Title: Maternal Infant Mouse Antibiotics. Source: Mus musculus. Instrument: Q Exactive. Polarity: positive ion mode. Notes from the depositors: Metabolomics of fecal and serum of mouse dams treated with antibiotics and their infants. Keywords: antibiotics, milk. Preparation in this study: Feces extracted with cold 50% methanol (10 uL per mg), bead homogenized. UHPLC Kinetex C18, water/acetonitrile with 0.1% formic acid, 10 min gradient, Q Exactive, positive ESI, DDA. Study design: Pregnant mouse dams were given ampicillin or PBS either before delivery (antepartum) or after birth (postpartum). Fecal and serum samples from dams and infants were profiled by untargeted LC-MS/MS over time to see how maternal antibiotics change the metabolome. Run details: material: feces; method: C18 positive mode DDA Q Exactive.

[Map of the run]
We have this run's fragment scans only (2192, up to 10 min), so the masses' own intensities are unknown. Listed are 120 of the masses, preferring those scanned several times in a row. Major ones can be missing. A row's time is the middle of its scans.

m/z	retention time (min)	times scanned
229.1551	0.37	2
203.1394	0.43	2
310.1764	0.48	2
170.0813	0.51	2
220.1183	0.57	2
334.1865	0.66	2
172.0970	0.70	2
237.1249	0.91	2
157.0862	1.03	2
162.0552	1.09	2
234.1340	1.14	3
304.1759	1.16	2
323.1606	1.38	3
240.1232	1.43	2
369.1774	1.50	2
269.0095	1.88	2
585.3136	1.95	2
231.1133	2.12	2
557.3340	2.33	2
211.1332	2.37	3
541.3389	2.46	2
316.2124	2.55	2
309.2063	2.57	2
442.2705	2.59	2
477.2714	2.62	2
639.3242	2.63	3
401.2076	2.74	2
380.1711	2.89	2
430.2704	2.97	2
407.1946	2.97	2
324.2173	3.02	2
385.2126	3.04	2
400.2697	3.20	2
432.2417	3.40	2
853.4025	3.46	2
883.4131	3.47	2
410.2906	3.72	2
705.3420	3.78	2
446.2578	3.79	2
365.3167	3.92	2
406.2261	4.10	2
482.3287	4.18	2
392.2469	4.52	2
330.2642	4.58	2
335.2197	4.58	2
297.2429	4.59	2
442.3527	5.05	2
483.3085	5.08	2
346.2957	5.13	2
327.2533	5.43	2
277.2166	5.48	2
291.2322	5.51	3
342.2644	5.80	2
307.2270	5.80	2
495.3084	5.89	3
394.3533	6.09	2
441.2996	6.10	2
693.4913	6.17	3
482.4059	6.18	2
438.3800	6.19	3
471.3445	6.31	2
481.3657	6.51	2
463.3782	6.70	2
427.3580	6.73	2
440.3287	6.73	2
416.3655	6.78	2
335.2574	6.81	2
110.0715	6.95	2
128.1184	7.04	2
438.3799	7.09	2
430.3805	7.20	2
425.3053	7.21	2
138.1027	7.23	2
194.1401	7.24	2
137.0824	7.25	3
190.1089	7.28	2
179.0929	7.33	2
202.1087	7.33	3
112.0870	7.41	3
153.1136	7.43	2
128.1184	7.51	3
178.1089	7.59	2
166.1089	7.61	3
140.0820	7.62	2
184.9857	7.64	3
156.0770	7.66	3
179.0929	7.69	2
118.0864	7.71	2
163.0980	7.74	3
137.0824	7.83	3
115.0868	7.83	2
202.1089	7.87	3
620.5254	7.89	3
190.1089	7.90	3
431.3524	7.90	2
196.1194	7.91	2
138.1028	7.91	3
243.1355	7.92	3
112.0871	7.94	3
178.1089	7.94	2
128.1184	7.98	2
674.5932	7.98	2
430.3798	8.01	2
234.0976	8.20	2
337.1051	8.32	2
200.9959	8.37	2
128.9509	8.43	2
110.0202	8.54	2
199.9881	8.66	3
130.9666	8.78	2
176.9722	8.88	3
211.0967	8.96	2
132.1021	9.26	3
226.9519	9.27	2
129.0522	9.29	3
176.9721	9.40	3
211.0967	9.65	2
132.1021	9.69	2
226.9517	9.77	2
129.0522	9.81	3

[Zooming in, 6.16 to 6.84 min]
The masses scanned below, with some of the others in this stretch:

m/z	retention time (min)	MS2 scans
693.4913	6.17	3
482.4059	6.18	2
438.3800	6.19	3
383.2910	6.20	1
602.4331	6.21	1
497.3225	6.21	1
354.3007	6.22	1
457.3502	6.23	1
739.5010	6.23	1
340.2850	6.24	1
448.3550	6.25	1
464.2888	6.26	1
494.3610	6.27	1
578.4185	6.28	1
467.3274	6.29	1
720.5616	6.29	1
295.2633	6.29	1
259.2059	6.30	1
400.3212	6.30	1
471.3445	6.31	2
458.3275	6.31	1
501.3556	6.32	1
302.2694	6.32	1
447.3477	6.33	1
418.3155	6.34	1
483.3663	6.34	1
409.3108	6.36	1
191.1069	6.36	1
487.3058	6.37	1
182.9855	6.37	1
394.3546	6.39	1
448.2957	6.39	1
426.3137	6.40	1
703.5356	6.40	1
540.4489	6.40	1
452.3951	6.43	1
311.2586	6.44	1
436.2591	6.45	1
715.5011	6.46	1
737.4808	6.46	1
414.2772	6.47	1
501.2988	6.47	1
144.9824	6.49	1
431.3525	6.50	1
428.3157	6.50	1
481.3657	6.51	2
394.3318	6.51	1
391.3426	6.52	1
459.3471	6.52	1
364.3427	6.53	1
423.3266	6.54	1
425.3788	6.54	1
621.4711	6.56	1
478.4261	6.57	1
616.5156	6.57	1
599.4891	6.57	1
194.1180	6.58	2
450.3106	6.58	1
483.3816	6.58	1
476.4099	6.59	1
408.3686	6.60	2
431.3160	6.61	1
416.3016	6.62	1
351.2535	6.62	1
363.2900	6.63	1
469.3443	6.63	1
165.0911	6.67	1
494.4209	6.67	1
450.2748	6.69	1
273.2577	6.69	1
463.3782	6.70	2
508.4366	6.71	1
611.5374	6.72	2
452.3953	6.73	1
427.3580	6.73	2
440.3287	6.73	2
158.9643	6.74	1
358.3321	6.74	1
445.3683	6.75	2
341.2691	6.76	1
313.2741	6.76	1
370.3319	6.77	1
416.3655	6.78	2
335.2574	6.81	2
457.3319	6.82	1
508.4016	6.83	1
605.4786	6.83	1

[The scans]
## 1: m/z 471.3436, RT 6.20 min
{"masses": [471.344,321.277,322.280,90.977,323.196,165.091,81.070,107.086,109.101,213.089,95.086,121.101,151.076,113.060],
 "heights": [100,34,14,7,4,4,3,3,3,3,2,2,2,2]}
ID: Ion formula probably C28H48NaO4+. This scan alone may not settle the call.
Annotated peaks:
81.070: C6H9+
95.086: C7H11+
107.086: C8H11+
109.101: C8H13+
113.060: C6H9O2+
151.076: C9H11O2+
165.091: C10H13O2+
213.089: C12H14NaO2+
321.277: C19H38NaO2+
471.344: C28H48NaO4+ (precursor)

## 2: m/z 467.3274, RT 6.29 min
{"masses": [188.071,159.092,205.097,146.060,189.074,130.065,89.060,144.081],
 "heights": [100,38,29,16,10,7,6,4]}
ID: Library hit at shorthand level: FA 18:2 amide of tryptophan | C29H42N2O3 | [M+H]+. Compound class: N-acyl amide.
Annotated peaks:
130.065: C9H8N+
144.081: C10H10N+
146.060: C9H8NO+
159.092: C10H11N2+
188.071: C11H10NO2+
205.097: C11H13N2O2+

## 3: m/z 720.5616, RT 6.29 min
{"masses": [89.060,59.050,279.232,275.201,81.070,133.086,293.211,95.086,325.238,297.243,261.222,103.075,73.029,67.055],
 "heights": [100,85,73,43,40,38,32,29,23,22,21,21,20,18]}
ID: Candidate ion formulas, none certain: C39H78NO10+, score 0.48. Small ions: 133.086 C6H13O3+, 103.075 C5H11O2+, 95.086 C7H11+, 89.060 C4H9O2+, 81.070 C6H9+, 73.029 C3H5O2+, 67.055 C5H7+, 59.050 C3H7O+.

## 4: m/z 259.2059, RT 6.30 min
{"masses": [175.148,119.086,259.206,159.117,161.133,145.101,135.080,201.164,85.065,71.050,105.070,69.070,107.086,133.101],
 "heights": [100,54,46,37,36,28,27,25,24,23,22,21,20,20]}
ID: Composition C18H27O+; not identified further. Class: Prenol lipids.
Annotated peaks:
69.070: C5H9+
71.050: C4H7O+
85.065: C5H9O+
105.070: C8H9+
107.086: C8H11+
119.086: C9H11+
133.101: C10H13+
135.080: C9H11O+
145.101: C11H13+
159.117: C12H15+
161.133: C12H17+
175.148: C13H19+
201.164: C15H21+
259.206: C18H27O+ (precursor)

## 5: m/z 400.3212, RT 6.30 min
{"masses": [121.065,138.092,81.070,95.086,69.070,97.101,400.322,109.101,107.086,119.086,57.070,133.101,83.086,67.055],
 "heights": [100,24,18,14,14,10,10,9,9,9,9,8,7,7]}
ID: Level 3: C26H41NO2 | [M+H]+ | FA 18:2 amide of tyramine or isomer. Double-bond position and branching are not determined. Class: N-acyl amide.
Annotated peaks:
57.070: C4H9+
67.055: C5H7+
69.070: C5H9+
81.070: C6H9+
83.086: C6H11+
95.086: C7H11+
97.101: C7H13+
107.086: C8H11+
109.101: C8H13+
119.086: C9H11+
121.065: C8H9O+
133.101: C10H13+
138.092: C8H12NO+
400.322: C26H42NO2+ (precursor)

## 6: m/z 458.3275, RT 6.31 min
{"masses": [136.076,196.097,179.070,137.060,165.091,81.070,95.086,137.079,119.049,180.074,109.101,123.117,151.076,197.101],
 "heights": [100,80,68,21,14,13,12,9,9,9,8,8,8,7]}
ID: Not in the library, but it fragments like FA 18:2 amide of tyrosine offset by +14.0157 = +CH2. Likely C28H43NO4, observed as [M+H]+. Reads as one more CH2 (methylated form or homolog). The link is tentative.
Annotated peaks:
81.070: C6H9+
95.086: C7H11+
109.101: C8H13+
119.049: C8H7O+
123.117: C9H15+
136.076: C8H10NO+
137.060: C8H9O2+
179.070: C10H11O3+
196.097: C10H14NO3+

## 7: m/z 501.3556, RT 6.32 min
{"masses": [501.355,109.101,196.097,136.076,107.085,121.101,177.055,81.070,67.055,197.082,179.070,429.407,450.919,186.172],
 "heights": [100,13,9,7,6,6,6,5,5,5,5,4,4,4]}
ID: Small ions: 136.076 C8H10NO+, 109.101 C8H13+, 107.085 C8H11+, 81.070 C6H9+, 67.055 C5H7+.

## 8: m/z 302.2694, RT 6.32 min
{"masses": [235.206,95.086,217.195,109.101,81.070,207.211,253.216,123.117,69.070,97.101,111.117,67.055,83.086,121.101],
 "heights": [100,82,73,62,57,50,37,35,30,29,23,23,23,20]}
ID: Ion C17H36NO3+, likely [M+NH4]+ of C17H32O3; structure open.
Annotated peaks:
67.055: C5H7+
69.070: C5H9+
81.070: C6H9+
83.086: C6H11+
95.086: C7H11+
97.101: C7H13+
109.101: C8H13+
111.117: C8H15+
123.117: C9H15+
207.211: C15H27+
217.195: C16H25+
235.206: C16H27O+
253.216: C16H29O2+

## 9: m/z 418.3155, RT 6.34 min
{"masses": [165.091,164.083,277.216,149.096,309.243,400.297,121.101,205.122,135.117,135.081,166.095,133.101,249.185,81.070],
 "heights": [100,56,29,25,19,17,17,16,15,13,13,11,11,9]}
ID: Candidate ion formulas, none certain: C22H44NO6+, score 0.09. Small ions: 165.091 C10H13O2+, 149.096 C10H13O+, 135.117 C10H15+, 135.081 C9H11O+, 133.101 C10H13+, 81.070 C6H9+.

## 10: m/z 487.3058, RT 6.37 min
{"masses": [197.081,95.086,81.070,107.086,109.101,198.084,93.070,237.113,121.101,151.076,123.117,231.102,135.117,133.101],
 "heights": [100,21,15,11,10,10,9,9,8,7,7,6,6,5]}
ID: Composition C29H43O6+; not identified further. Class: Prenol lipids.
Annotated peaks:
81.070: C6H9+
93.070: C7H9+
95.086: C7H11+
107.086: C8H11+
109.101: C8H13+
123.117: C9H15+
133.101: C10H13+
135.117: C10H15+
151.076: C9H11O2+
197.081: C10H13O4+
231.102: C14H15O3+
237.113: C13H17O4+

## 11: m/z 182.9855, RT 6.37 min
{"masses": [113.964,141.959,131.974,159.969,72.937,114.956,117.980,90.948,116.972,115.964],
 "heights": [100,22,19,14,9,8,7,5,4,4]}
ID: Reads as inorganic or metal-containing ion.

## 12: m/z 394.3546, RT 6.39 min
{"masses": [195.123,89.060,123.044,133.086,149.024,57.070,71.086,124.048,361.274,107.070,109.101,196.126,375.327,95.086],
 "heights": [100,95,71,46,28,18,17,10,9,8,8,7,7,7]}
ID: Ion C21H48NO5+, likely [M+NH4]+ of C21H44O5; structure open. Class: Organooxygen compounds. This scan alone may not settle the call.
Possible structures for C21H44O5 [M+NH4]+ (probability):
2-[2-[2-(2-tridecoxyethoxy)ethoxy]ethoxy]ethanol, CCCCCCCCCCCCCOCCOCCOCCOCCO (0.10)
2-[2-[2-(2-tridecan-7-yloxyethoxy)ethoxy]ethoxy]ethanol, CCCCCCC(CCCCCC)OCCOCCOCCOCCO (0.05)
CCCCCCCCCCCC(C)OCCOCCOCCOCCO (in silico) (0.04)
other (0.81)
Annotated peaks:
57.070: C4H9+
71.086: C5H11+
95.086: C7H11+
107.070: C4H11O3+
109.101: C8H13+
195.123: C8H19O5+

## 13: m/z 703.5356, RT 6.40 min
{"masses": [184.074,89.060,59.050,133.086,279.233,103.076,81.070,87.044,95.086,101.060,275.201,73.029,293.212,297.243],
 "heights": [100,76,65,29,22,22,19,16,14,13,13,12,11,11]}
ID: Small ions: 133.086 C6H13O3+, 103.076 C5H11O2+, 101.060 C5H9O2+, 95.086 C7H11+, 89.060 C4H9O2+, 87.044 C4H7O2+, 81.070 C6H9+, 73.029 C3H5O2+, 59.050 C3H7O+.

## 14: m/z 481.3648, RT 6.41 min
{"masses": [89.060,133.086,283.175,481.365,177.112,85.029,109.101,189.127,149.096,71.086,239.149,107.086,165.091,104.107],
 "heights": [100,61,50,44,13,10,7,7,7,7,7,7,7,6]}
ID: Ion C30H50NaO3+, likely [M+Na]+ of C30H50O3; structure open. This scan alone may not settle the call.
Possible structures for C30H50O3 [M+Na]+ (probability):
CC(=O)C(C)CCCC(C)CCCC(C)CCCC1(C)CCc2c(C)c(O)c(C)c(C)c2O1 (0.07)
Cc1c(C)c2c(c(C)c1OC=O)CCC(C)(CCCC(C)CCCC(C)CCCC(C)C)O2 (0.06)
CC(=O)Oc1c(C)c(C)c2c(c1C)CCC(CCCC(C)CCCC(C)CCCC(C)C)O2 (0.04)
other (0.83)
Annotated peaks:
71.086: C5H11+
85.029: C4H5O2+
107.086: C8H11+
109.101: C8H13+
149.096: C10H13O+
165.091: C10H13O2+
189.127: C13H17O+
481.365: C30H50NaO3+ (precursor)

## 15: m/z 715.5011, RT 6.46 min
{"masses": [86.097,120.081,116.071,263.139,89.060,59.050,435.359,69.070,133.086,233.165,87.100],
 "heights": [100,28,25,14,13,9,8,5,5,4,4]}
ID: Ion C40H67N4O7+, likely [M+H]+ of C40H66N4O7; structure open. Class: Polypeptides.
Annotated peaks:
59.050: C3H7O+
69.070: C5H9+
86.097: C5H12N+
116.071: C5H10NO2+
120.081: C8H10N+
233.165: C14H21N2O+
263.139: C14H19N2O3+
435.359: C26H47N2O3+

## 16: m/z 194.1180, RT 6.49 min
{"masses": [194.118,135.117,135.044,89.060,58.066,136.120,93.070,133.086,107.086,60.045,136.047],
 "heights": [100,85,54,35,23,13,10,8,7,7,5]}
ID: Ion formula probably C11H16NO2+.
Annotated peaks:
58.066: C3H8N+
60.045: C2H6NO+
93.070: C7H9+
107.086: C8H11+
135.044: C8H7O2+
135.117: C10H15+
194.118: C11H16NO2+ (precursor)

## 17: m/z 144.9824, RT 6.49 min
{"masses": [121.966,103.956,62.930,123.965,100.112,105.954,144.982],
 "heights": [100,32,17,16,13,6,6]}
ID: Reads as inorganic or metal-containing ion.

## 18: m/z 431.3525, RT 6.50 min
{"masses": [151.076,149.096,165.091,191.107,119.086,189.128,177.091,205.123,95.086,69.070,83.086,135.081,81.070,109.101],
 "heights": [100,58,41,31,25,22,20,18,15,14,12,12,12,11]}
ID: Composition C28H47O3+; not identified further. Class: Prenol lipids.
Annotated peaks:
69.070: C5H9+
81.070: C6H9+
83.086: C6H11+
95.086: C7H11+
109.101: C8H13+
119.086: C9H11+
135.081: C9H11O+
149.096: C10H13O+
151.076: C9H11O2+
165.091: C10H13O2+
177.091: C11H13O2+
189.128: C13H17O+
191.107: C12H15O2+
205.123: C13H17O2+

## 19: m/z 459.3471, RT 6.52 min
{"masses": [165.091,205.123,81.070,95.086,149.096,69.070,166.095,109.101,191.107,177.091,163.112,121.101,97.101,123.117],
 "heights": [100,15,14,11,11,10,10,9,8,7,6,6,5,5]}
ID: Composition C29H47O4+; not identified further. Class: Prenol lipids.
Annotated peaks:
69.070: C5H9+
81.070: C6H9+
95.086: C7H11+
97.101: C7H13+
109.101: C8H13+
123.117: C9H15+
149.096: C10H13O+
163.112: C11H15O+
165.091: C10H13O2+
177.091: C11H13O2+
191.107: C12H15O2+
205.123: C13H17O2+

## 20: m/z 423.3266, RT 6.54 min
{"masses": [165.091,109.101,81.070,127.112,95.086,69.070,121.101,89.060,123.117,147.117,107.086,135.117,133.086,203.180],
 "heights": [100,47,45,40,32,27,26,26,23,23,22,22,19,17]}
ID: Ion formula probably C29H43O2+. This scan alone may not settle the call.
Annotated peaks:
69.070: C5H9+
81.070: C6H9+
95.086: C7H11+
107.086: C8H11+
109.101: C8H13+
123.117: C9H15+
127.112: C8H15O+
135.117: C10H15+
147.117: C11H15+
165.091: C10H13O2+
203.180: C15H23+

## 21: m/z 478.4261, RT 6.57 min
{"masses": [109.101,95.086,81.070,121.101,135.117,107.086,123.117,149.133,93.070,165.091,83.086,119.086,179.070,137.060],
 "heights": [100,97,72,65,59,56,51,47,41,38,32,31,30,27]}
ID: Composition C30H56NO3+; not identified further. Class: Prenol lipids.
Annotated peaks:
81.070: C6H9+
83.086: C6H11+
93.070: C7H9+
95.086: C7H11+
107.086: C8H11+
109.101: C8H13+
119.086: C9H11+
123.117: C9H15+
135.117: C10H15+
137.060: C8H9O2+
149.133: C11H17+
165.091: C10H13O2+
179.070: C10H11O3+

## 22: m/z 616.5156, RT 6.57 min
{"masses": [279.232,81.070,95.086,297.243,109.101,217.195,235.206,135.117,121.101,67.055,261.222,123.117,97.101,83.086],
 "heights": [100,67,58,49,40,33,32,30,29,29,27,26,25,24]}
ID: Composition C35H70NO7+; not identified further. Class: Fatty Acyls.
Annotated peaks:
67.055: C5H7+
81.070: C6H9+
83.086: C6H11+
95.086: C7H11+
97.101: C7H13+
109.101: C8H13+
123.117: C9H15+
135.117: C10H15+
217.195: C16H25+
235.206: C16H27O+
261.222: C18H29O+
279.232: C18H31O2+
297.243: C18H33O3+

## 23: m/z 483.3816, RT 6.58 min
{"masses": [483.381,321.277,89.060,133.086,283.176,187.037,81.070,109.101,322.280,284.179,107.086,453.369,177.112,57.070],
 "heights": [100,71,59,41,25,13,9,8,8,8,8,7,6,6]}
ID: Ion C30H52NaO3+, likely [M+Na]+ of C30H52O3; structure open. This ion alone may not settle the call.
Annotated peaks:
57.070: C4H9+
81.070: C6H9+
107.086: C8H11+
109.101: C8H13+
187.037: C9H8NaO3+
321.277: C19H38NaO2+
483.381: C30H52NaO3+ (precursor)

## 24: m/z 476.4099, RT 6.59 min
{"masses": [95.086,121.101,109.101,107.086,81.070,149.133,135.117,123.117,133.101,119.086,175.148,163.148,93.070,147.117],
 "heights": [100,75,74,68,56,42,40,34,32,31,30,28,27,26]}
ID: Composition C30H54NO3+; not identified further. Class: Prenol lipids.
Annotated peaks:
81.070: C6H9+
93.070: C7H9+
95.086: C7H11+
107.086: C8H11+
109.101: C8H13+
119.086: C9H11+
123.117: C9H15+
133.101: C10H13+
135.117: C10H15+
147.117: C11H15+
149.133: C11H17+
163.148: C12H19+
175.148: C13H19+

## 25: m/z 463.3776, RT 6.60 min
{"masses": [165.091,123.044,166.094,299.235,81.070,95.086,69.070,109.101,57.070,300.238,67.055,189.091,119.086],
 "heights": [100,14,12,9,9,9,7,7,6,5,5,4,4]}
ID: Ion C29H51O4+, likely [M+H]+ of C29H50O4; structure open. Class: Prenol lipids.
Possible structures for C29H50O4 [M+H]+ (probability):
Cc1c(C)c2c(c(C)c1O)CCC(C)(CCCC(C)CCCC(C)(O)CCCC(C)(C)O)O2 (0.18)
Cc1c(C)c2c(c(C)c1O)CCC(C)(CCCC(C)CC(O)CC(C)CCCC(C)(C)O)O2 (0.05)
CC1=C(C)C(=O)C(CCC(C)(O)CCCC(C)CCCC(C)CCCC(C)CO)=C(C)C1=O (0.05)
other (0.72)
Annotated peaks:
57.070: C4H9+
67.055: C5H7+
69.070: C5H9+
81.070: C6H9+
95.086: C7H11+
109.101: C8H13+
119.086: C9H11+
123.044: C7H7O2+
165.091: C10H13O2+
189.091: C12H13O2+

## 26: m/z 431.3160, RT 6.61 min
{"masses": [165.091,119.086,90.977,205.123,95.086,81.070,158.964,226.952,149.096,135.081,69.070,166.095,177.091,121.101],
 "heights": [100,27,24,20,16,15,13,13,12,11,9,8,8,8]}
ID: Ion C27H43O4+, likely [M+H]+ of C27H42O4; structure open. Class: Prenol lipids.
Possible structures for C27H42O4 [M+H]+ (probability):
COC(=O)CCC(C)=CCCC(C)CCCC1(C)CCc2c(C)c(O)c(C)c(C)c2O1 (in silico) (0.09)
Cc1c(C)c2c(c(C)c1OCCC(=O)O)CCC(C)(C=CCC(C)CCCC(C)C)O2 (0.06)
CCCCCCCC=CC1(C)CCc2c(C)c(OCCCCC(=O)O)c(C)c(C)c2O1 (0.04)
other (0.81)
Annotated peaks:
69.070: C5H9+
81.070: C6H9+
95.086: C7H11+
119.086: C9H11+
135.081: C9H11O+
149.096: C10H13O+
165.091: C10H13O2+
177.091: C11H13O2+
205.123: C13H17O2+

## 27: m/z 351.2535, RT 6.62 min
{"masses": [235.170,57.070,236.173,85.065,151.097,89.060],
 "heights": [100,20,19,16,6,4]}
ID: Ion C21H35O4+, likely [M+H]+ of C21H34O4; structure open.
Annotated peaks:
57.070: C4H9+
85.065: C5H9O+
151.097: C6H15O4+
235.170: C15H23O2+

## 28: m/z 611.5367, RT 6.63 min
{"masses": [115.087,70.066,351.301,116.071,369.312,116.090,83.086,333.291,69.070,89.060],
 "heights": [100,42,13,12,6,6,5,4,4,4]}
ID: [M+H]+ of C36H70N2O5; a weak lead is 5-amino-2-(9-tridecanoyloxyoctadecanoylamino)pentanoic acid, CCCCCCCCCCCCC(=O)OC(CCCCCCCCC)CCCCCCCC(=O)NC(CCCN)C(=O)O or something close to it. Class: Carboxylic acids and derivatives.
Annotated peaks:
69.070: C5H9+
70.066: C4H8N+
83.086: C6H11+
115.087: C5H11N2O+
116.071: C5H10NO2+
333.291: C21H37N2O+
351.301: C21H39N2O2+
369.312: C21H41N2O3+

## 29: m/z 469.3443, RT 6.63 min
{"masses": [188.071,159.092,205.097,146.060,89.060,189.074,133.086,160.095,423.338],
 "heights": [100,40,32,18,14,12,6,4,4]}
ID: Ion C29H45N2O3+, likely [M+H]+ of C29H44N2O3; structure open. Class: Carboxylic acids and derivatives.
Annotated peaks:
146.060: C9H8NO+
159.092: C10H11N2+
188.071: C11H10NO2+
205.097: C11H13N2O2+
423.338: C28H43N2O+

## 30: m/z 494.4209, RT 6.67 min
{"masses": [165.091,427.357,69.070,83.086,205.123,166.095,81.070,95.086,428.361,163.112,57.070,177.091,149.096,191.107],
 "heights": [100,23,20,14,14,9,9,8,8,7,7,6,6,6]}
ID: Composition C30H56NO4+; not identified further. Class: Prenol lipids.
Annotated peaks:
57.070: C4H9+
69.070: C5H9+
81.070: C6H9+
83.086: C6H11+
95.086: C7H11+
149.096: C10H13O+
163.112: C11H15O+
165.091: C10H13O2+
177.091: C11H13O2+
191.107: C12H15O2+
205.123: C13H17O2+
427.357: C29H47O2+

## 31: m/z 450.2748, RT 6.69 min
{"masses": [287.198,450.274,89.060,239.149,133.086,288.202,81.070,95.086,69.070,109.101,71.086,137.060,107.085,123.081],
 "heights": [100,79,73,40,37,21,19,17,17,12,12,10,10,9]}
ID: Small ions: 137.060 C8H9O2+, 133.086 C6H13O3+, 123.081 C8H11O+, 109.101 C8H13+, 107.085 C8H11+, 95.086 C7H11+, 89.060 C4H9O2+, 81.070 C6H9+, 71.086 C5H11+, 69.070 C5H9+.

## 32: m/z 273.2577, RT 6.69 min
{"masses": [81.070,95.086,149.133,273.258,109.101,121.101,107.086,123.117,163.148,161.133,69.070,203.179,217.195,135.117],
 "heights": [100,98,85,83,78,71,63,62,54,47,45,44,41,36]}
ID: Composition C20H33+; not identified further.
Annotated peaks:
69.070: C5H9+
81.070: C6H9+
95.086: C7H11+
107.086: C8H11+
109.101: C8H13+
123.117: C9H15+
135.117: C10H15+
149.133: C11H17+
161.133: C12H17+
163.148: C12H19+
203.179: C15H23+
217.195: C16H25+
273.258: C20H33+ (precursor)

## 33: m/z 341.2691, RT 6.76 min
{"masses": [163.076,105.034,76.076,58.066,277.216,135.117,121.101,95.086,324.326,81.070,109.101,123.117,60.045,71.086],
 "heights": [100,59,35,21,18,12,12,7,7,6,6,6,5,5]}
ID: Ion formula probably C20H37O4+.
Annotated peaks:
71.086: C5H11+
81.070: C6H9+
95.086: C7H11+
105.034: C7H5O+
109.101: C8H13+
123.117: C9H15+
135.117: C10H15+
163.076: C10H11O2+
277.216: C18H29O2+

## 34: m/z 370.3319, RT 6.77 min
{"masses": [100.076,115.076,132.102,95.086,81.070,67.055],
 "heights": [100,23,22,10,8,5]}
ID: Likely 6-(hexadecanoylamino)hexanoic acid, CCCCCCCCCCCCCCCC(=O)NCCCCCC(=O)O or a close isomer (C22H43NO3, [M+H]+).
Annotated peaks:
67.055: C5H7+
81.070: C6H9+
95.086: C7H11+
100.076: C5H10NO+
115.076: C6H11O2+
132.102: C6H14NO2+

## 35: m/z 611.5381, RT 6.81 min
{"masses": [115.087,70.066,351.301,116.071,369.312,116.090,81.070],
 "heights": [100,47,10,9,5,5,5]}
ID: [M+H]+ of C36H70N2O5; a weak lead is 5-amino-2-(9-tridecanoyloxyoctadecanoylamino)pentanoic acid, CCCCCCCCCCCCC(=O)OC(CCCCCCCCC)CCCCCCCC(=O)NC(CCCN)C(=O)O or something close to it. Class: Carboxylic acids and derivatives.
Annotated peaks:
70.066: C4H8N+
81.070: C6H9+
115.087: C5H11N2O+
116.071: C5H10NO2+
351.301: C21H39N2O2+
369.312: C21H41N2O3+

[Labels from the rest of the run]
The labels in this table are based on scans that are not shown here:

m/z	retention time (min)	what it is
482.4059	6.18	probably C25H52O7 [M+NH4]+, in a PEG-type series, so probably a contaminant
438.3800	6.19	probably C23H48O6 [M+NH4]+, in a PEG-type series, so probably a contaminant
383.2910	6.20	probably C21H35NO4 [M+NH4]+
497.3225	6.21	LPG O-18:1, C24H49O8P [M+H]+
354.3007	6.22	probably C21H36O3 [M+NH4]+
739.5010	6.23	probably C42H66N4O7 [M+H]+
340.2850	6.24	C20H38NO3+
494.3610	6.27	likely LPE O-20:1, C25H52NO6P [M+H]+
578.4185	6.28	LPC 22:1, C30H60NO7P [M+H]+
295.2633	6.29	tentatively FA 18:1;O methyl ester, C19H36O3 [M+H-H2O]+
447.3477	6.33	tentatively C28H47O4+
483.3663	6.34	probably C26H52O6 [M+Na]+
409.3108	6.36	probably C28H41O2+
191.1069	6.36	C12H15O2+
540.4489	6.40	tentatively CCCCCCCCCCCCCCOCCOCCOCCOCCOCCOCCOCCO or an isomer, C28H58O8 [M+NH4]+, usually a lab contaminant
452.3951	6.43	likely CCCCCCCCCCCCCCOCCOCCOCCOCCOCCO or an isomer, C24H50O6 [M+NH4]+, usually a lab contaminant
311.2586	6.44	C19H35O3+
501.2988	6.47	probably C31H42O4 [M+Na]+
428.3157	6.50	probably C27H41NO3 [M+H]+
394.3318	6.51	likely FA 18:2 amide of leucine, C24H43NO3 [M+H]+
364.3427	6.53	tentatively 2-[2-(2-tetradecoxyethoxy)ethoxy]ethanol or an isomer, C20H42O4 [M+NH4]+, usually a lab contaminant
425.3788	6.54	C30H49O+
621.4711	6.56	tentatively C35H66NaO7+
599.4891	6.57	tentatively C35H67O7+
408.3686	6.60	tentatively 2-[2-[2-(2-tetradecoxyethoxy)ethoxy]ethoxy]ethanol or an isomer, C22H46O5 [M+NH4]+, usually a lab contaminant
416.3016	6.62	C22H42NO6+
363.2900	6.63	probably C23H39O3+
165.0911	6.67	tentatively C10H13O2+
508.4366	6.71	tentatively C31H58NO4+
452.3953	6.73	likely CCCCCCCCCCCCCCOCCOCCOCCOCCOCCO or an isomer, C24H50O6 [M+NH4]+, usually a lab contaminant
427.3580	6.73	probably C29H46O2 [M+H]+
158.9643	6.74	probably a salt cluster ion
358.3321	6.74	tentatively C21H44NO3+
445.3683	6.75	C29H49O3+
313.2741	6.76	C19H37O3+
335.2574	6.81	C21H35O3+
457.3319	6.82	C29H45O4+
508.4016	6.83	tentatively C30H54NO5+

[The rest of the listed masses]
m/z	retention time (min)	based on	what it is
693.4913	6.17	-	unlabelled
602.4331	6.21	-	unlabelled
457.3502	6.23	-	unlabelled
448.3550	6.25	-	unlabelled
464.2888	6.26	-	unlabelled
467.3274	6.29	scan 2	putatively FA 18:2 amide of tryptophan, C29H42N2O3 [M+H]+
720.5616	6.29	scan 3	unlabelled
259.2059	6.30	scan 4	C18H27O+
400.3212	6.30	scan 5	tentatively FA 18:2 amide of tyramine or an isomer, C26H41NO2 [M+H]+
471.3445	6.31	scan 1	tentatively C28H48NaO4+
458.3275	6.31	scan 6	probably C28H43NO4 [M+H]+
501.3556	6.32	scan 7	unlabelled
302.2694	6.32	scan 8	probably C17H32O3 [M+NH4]+
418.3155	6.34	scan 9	unlabelled
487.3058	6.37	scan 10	C29H43O6+
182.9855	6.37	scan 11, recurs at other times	probably an inorganic or metal-containing ion (perhaps background, or a peak's tail)
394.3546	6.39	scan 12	probably C21H44O5 [M+NH4]+, in a PEG-type series, so probably a contaminant
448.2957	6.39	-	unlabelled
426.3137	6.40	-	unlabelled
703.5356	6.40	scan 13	unlabelled
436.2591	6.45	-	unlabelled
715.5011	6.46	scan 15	probably C40H66N4O7 [M+H]+
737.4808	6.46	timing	probably [M+Na]+ of the molecule that gives 715.5011 (C40H66N4O7)
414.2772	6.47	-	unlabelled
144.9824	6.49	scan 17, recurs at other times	probably an inorganic or metal-containing ion (perhaps background, or a peak's tail)
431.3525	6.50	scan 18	C28H47O3+
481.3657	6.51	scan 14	probably C30H50O3 [M+Na]+
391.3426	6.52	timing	probably [M+H]+ of the molecule that gives 408.3686 (C22H46O5), usually a lab contaminant
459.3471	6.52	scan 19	C29H47O4+
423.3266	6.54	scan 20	tentatively C29H43O2+
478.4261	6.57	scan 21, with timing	probably [M+NH4]+ of the molecule that gives 483.3816 (C30H52O3)
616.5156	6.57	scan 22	C35H70NO7+
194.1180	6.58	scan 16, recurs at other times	tentatively C11H16NO2+ (perhaps background, or a peak's tail)
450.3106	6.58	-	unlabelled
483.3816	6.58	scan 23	probably C30H52O3 [M+Na]+
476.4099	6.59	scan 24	C30H54NO3+
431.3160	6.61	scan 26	probably C27H42O4 [M+H]+
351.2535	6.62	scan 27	probably C21H34O4 [M+H]+
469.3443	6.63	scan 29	probably C29H44N2O3 [M+H]+
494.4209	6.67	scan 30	C30H56NO4+
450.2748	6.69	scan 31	unlabelled
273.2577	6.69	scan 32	C20H33+
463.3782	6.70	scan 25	probably C29H50O4 [M+H]+
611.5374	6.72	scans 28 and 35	tentatively 5-amino-2-(9-tridecanoyloxyoctadecanoylamino)pentanoic acid or an isomer, C36H70N2O5 [M+H]+
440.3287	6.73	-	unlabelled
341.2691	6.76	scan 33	tentatively C20H37O4+
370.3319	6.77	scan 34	likely 6-(hexadecanoylamino)hexanoic acid or an isomer, C22H43NO3 [M+H]+
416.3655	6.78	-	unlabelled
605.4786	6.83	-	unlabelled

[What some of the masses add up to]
- At 6.46 min, 2 masses probably come from one molecule, C40H66N4O7: 715.5011 [M+H]+ and 737.4808 [M+Na]+.
- At 6.58 min, 2 masses probably come from one molecule, C30H52O3: 483.3816 [M+Na]+ and 478.4261 [M+NH4]+.
- At 6.60 min, 2 masses probably come from one molecule, tentatively 2-[2-[2-(2-tetradecoxyethoxy)ethoxy]ethoxy]ethanol or an isomer (C22H46O5), usually a lab contaminant: 408.3686 [M+NH4]+ and 391.3426 [M+H]+.